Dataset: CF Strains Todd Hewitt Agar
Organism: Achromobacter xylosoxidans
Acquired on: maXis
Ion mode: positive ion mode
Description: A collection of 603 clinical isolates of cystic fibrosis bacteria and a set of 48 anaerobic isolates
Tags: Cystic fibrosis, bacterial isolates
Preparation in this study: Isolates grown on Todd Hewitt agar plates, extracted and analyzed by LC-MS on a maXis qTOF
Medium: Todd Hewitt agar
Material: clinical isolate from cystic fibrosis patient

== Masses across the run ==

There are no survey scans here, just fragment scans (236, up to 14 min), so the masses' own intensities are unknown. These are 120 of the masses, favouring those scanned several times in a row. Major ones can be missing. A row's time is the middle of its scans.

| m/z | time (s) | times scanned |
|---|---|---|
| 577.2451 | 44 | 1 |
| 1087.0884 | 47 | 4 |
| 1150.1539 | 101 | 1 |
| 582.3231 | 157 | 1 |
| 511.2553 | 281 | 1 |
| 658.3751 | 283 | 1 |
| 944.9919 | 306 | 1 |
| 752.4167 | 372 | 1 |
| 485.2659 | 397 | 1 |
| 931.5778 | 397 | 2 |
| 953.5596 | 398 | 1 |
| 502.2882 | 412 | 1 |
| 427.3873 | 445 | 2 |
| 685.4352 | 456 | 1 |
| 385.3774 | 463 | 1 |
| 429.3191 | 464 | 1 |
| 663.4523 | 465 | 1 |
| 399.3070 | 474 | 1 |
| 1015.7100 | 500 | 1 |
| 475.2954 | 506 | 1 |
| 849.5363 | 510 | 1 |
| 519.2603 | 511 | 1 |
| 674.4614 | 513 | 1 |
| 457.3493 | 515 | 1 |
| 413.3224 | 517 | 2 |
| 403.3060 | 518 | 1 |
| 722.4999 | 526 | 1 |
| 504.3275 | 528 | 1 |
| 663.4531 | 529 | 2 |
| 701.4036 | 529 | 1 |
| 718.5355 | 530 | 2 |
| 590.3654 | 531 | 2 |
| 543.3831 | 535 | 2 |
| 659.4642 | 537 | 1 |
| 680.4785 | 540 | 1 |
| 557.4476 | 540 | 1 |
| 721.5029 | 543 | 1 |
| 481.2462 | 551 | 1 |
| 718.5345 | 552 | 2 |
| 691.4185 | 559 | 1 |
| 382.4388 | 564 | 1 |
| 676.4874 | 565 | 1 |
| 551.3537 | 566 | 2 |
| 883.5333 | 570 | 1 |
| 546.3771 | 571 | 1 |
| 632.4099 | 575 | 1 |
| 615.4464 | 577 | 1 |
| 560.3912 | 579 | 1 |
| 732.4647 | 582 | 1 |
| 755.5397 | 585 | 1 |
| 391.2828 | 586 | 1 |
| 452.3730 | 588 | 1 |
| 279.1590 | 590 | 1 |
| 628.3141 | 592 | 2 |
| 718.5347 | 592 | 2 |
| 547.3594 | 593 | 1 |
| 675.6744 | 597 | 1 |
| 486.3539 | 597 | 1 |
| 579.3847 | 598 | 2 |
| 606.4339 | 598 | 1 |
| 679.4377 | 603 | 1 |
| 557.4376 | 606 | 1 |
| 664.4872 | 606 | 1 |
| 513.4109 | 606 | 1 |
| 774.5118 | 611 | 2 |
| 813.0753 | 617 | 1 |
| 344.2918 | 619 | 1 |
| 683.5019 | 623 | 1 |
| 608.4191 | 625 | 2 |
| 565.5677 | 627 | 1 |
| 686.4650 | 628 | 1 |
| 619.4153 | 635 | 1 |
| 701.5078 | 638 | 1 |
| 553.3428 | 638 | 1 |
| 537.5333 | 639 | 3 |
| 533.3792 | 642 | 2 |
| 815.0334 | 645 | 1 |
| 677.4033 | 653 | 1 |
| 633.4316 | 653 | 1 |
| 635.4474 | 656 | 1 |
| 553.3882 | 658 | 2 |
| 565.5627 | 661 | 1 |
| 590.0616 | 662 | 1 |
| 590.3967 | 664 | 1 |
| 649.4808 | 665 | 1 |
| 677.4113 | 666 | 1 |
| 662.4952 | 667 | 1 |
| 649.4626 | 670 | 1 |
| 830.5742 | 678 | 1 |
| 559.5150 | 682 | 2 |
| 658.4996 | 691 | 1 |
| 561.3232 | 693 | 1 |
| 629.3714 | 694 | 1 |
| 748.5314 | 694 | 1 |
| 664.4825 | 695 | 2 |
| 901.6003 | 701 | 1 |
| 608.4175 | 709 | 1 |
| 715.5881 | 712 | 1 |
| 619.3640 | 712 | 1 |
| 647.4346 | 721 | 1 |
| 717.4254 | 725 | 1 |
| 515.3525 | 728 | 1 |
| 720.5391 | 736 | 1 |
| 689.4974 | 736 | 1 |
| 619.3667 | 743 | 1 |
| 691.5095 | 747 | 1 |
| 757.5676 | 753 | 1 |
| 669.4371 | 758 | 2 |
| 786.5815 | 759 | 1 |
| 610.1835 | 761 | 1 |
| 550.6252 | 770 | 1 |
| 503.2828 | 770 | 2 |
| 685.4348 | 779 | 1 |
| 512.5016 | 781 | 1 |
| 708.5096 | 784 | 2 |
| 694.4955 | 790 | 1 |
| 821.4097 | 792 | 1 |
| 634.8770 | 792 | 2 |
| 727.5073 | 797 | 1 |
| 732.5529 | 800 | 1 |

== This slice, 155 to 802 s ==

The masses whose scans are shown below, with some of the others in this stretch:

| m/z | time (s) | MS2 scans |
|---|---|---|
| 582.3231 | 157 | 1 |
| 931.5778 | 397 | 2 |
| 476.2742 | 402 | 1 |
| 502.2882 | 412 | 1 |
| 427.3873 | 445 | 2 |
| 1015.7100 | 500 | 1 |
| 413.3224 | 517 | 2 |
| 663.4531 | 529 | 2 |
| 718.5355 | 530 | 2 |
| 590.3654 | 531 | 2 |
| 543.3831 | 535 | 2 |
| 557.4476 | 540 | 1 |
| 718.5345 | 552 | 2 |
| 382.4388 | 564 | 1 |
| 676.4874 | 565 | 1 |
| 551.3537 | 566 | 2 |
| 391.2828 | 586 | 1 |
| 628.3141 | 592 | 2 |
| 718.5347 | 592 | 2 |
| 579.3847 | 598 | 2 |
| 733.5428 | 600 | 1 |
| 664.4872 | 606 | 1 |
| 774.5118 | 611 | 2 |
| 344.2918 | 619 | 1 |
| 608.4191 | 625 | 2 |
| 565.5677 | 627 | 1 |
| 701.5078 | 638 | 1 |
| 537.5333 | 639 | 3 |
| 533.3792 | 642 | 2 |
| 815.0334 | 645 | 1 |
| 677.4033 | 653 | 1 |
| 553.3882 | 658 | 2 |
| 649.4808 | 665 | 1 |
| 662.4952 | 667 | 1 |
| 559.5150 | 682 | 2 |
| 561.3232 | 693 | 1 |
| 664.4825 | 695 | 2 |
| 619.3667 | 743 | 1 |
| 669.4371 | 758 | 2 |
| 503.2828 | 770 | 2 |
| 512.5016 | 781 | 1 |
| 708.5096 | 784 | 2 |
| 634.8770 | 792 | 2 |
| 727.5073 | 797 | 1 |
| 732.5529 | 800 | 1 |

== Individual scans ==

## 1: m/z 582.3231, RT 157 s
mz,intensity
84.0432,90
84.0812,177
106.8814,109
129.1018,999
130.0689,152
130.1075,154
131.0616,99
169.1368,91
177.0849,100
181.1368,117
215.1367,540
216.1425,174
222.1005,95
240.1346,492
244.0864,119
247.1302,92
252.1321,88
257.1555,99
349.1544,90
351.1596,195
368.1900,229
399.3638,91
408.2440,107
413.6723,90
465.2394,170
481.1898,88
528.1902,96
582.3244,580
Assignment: Ion C26H44N7O8+, likely [M+H]+ of C26H43N7O8; structure open. A better scan would help confirm this.
Fragment ions:
582.3244: precursor
408.2440: C16H34N5O7+
351.1596: C11H23N6O7+
257.1555: C6H21N6O5+
240.1346: C11H18N3O3+
222.1005: C14H12N3+
129.1018: C6H13N2O+
84.0812: C5H10N+
84.0432: C4H6NO+

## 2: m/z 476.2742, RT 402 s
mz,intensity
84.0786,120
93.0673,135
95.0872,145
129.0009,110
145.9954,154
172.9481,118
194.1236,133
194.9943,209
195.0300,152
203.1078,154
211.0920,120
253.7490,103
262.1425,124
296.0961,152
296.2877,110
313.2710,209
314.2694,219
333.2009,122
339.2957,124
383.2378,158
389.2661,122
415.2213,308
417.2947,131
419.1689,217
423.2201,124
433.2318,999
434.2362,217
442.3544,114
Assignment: Ion formula probably C21H44NNaO7P+. Class: Glycerophospholipids.
Fragment ions:
433.2318: C19H39NaO7P+
415.2213: C19H37NaO6P+
314.2694: C18H36NO3+
313.2710: C19H37O3+
211.0920: C9H16NaO4+

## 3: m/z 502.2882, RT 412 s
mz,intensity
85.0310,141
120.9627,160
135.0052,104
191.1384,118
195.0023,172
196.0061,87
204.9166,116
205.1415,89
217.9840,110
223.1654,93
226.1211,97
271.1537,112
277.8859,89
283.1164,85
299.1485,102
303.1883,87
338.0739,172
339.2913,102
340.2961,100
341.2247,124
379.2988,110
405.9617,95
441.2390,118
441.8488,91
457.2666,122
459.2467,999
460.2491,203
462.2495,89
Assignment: Tentatively the lipid LPE 18:1 (C23H46NO7P, [M+Na]+).
Fragment ions:
459.2467: C21H41NaO7P+
457.2666: C22H43NaO6P+
441.2390: C21H39NaO6P+
379.2988: C20H44O4P+
341.2247: C19H34O3P+
223.1654: C12H24NaO2+
205.1415: C10H21O4+
195.0023: C3H9NaO6P+
191.1384: C11H20NaO+

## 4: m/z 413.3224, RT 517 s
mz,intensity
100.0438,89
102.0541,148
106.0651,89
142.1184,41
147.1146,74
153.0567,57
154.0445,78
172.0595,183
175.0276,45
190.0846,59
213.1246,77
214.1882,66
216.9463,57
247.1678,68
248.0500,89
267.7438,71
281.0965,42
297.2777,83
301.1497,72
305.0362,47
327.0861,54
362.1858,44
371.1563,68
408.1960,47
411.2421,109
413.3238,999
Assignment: By mass alone: 106.0651 C7H8N+, 102.0541 C4H8NO2+.

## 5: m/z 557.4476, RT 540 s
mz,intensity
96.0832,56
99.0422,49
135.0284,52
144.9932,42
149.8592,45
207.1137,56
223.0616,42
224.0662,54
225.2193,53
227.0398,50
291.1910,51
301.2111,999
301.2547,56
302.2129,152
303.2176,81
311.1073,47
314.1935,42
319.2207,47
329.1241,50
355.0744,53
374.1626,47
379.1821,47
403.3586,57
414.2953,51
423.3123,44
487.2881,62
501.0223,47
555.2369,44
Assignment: Ion formula probably C31H61N2O6+. A better scan would help confirm this.
Fragment ions:
319.2207: C15H31N2O5+
314.1935: C16H28NO5+
301.2111: C15H29N2O4+
291.1910: C13H27N2O5+
225.2193: C15H29O+
207.1137: C11H15N2O2+
135.0284: C4H7O5+

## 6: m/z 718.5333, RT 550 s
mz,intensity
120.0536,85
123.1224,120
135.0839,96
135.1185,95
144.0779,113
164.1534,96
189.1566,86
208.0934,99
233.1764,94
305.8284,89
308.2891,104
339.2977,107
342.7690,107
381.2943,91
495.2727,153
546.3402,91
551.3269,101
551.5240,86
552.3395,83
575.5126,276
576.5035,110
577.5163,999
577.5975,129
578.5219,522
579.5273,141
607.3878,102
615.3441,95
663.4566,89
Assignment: Probably PE 34:1, C39H76NO8P, as [M+H]+.
Fragment ions:
578.5219: C33H73NO4P+
577.5163: C37H69O4+
575.5126: C34H72O4P+

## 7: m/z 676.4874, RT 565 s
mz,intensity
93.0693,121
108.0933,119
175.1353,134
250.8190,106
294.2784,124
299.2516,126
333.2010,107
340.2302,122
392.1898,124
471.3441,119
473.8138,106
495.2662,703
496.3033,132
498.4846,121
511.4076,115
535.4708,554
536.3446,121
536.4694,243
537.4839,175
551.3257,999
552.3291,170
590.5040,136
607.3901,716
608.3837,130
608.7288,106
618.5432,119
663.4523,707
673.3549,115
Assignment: Level 3: PE 31:1 | C36H70NO8P | [M+H]+.
Fragment ions:
537.4839: C34H65O4+
535.4708: C34H63O4+
498.4846: C31H64NO3+
496.3033: C23H47NO8P+
471.3441: C23H52O7P+
294.2784: C19H36NO+
93.0693: C7H9+

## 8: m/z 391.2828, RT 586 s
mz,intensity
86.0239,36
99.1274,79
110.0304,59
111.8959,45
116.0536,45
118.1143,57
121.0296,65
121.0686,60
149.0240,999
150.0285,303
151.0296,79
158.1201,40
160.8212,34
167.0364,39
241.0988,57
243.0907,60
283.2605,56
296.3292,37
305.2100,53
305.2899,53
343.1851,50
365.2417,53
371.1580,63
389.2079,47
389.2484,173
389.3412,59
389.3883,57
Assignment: Ion C24H39O4+, likely [M+H]+ of C24H38O4; structure open. Class: Benzene and substituted derivatives.
Fragment ions:
305.2100: C19H29O3+
283.2605: C18H35O2+
149.0240: C8H5O3+

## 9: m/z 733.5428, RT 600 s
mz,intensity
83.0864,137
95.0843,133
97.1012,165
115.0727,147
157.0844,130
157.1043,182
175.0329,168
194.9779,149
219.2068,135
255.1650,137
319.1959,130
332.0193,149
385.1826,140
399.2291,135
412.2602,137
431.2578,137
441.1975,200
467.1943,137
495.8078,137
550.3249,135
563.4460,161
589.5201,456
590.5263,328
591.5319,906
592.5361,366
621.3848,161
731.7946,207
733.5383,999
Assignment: By mass alone: 97.1012 C7H13+, 83.0864 C6H11+.

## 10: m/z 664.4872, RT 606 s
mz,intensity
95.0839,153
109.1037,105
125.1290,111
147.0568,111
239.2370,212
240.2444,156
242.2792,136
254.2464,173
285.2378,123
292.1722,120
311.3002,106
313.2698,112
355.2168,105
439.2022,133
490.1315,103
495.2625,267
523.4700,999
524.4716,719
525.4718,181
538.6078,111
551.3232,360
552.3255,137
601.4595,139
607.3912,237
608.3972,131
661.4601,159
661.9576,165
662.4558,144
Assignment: Fragments are those of a phosphatidylethanolamine. Mass fits PE 30:0, C35H70NO8P, as [M+H]+.
Fragment ions:
601.4595: C34H66O6P+
523.4700: C33H63O4+
254.2464: C16H32NO+
239.2370: C16H31O+
95.0839: C7H11+

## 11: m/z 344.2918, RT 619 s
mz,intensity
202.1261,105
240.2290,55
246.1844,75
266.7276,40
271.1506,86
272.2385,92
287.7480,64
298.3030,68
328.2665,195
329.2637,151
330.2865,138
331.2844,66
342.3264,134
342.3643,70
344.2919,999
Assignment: Ion formula probably C23H38NO+. A better scan would help confirm this.

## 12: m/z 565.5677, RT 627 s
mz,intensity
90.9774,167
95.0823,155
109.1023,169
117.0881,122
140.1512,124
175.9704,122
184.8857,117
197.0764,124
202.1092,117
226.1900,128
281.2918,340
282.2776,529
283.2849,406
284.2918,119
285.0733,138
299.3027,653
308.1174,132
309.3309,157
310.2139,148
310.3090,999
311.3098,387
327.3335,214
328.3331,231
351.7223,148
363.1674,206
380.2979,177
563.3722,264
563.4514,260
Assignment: Ion formula probably C36H73N2O2+.

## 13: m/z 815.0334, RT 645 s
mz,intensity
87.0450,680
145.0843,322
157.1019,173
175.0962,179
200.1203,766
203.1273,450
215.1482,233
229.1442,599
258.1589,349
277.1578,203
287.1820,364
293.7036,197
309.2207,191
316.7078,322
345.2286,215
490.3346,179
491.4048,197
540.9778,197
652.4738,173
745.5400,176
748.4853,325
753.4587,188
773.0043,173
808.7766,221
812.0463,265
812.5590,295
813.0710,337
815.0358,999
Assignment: By mass alone: 157.1019 C12H13+, 87.0450 C4H7O2+.

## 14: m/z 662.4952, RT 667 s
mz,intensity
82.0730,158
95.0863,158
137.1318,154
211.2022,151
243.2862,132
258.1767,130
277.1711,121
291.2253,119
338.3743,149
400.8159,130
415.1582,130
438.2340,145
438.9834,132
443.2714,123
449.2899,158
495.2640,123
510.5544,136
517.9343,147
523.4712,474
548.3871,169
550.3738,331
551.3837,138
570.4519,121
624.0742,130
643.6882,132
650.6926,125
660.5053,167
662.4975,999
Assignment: By mass alone: 137.1318 C10H17+, 95.0863 C7H11+.

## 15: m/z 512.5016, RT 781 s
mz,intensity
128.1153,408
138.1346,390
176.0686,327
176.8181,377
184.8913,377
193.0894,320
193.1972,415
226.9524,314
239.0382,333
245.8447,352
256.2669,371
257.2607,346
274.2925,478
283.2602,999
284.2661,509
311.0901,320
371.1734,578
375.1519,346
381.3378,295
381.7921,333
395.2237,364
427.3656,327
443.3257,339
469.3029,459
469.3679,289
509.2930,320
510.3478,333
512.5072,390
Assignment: Ion formula probably C32H66NO3+. Much of the strong signal is not assigned to this ion.

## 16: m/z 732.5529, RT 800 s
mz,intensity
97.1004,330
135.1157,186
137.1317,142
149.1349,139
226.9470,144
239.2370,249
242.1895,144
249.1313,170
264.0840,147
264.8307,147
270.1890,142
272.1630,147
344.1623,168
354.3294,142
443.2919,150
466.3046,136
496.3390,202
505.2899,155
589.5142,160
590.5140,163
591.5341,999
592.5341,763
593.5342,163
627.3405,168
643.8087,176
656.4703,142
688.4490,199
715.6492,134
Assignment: Fragments are those of a phosphatidylethanolamine. Mass fits PE 35:1, C40H78NO8P, as [M+H]+. Only the total of carbons and double bonds is known.
Fragment ions:
591.5341: C38H71O4+
590.5140: C37H68NO4+
589.5142: C38H69O4+
505.2899: C25H46O8P+
496.3390: C24H51NO7P+
443.2919: C24H44O5P+
242.1895: C17H24N+
239.2370: C16H31O+
137.1317: C10H17+
135.1157: C10H15+
97.1004: C7H13+

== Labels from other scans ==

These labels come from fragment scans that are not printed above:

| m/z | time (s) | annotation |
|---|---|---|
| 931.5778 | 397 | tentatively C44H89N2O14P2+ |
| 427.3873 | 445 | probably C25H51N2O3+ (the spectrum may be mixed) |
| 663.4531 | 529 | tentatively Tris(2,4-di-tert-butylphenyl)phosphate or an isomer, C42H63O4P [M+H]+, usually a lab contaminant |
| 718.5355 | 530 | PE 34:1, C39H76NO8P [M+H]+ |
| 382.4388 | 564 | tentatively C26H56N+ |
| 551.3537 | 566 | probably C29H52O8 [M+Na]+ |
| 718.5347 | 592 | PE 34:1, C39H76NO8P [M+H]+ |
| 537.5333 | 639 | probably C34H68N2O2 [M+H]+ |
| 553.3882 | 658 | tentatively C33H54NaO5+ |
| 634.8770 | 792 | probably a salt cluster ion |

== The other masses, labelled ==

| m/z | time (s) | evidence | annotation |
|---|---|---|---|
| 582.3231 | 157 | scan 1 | probably C26H43N7O8 [M+H]+ |
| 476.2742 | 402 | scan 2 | tentatively C21H44NNaO7P+ |
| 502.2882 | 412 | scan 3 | tentatively LPE 18:1, C23H46NO7P [M+Na]+ |
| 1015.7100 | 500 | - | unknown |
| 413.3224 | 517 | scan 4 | unknown |
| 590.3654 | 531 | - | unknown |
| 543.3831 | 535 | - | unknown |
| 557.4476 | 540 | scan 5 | tentatively C31H61N2O6+ |
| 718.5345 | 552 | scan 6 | likely PE 34:1, C39H76NO8P [M+H]+ |
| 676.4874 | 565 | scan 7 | PE 31:1, C36H70NO8P [M+H]+ |
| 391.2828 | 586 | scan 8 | probably C24H38O4 [M+H]+ |
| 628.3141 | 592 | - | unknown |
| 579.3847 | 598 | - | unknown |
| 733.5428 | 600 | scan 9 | unknown |
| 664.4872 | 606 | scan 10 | PE 30:0, C35H70NO8P [M+H]+ |
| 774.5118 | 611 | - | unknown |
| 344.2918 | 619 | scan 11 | tentatively C23H38NO+ |
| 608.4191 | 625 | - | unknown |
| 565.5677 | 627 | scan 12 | tentatively C36H73N2O2+ |
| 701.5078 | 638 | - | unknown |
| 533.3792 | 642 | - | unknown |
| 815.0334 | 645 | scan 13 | unknown |
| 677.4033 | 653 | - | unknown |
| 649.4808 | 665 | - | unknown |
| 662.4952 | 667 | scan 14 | unknown |
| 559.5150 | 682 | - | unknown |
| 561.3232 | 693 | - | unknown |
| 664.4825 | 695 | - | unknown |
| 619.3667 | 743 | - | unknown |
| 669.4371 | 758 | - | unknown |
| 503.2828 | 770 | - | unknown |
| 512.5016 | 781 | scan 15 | tentatively C32H66NO3+ (the spectrum may be mixed) |
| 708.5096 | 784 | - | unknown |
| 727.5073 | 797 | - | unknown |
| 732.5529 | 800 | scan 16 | PE 35:1, C40H78NO8P [M+H]+ |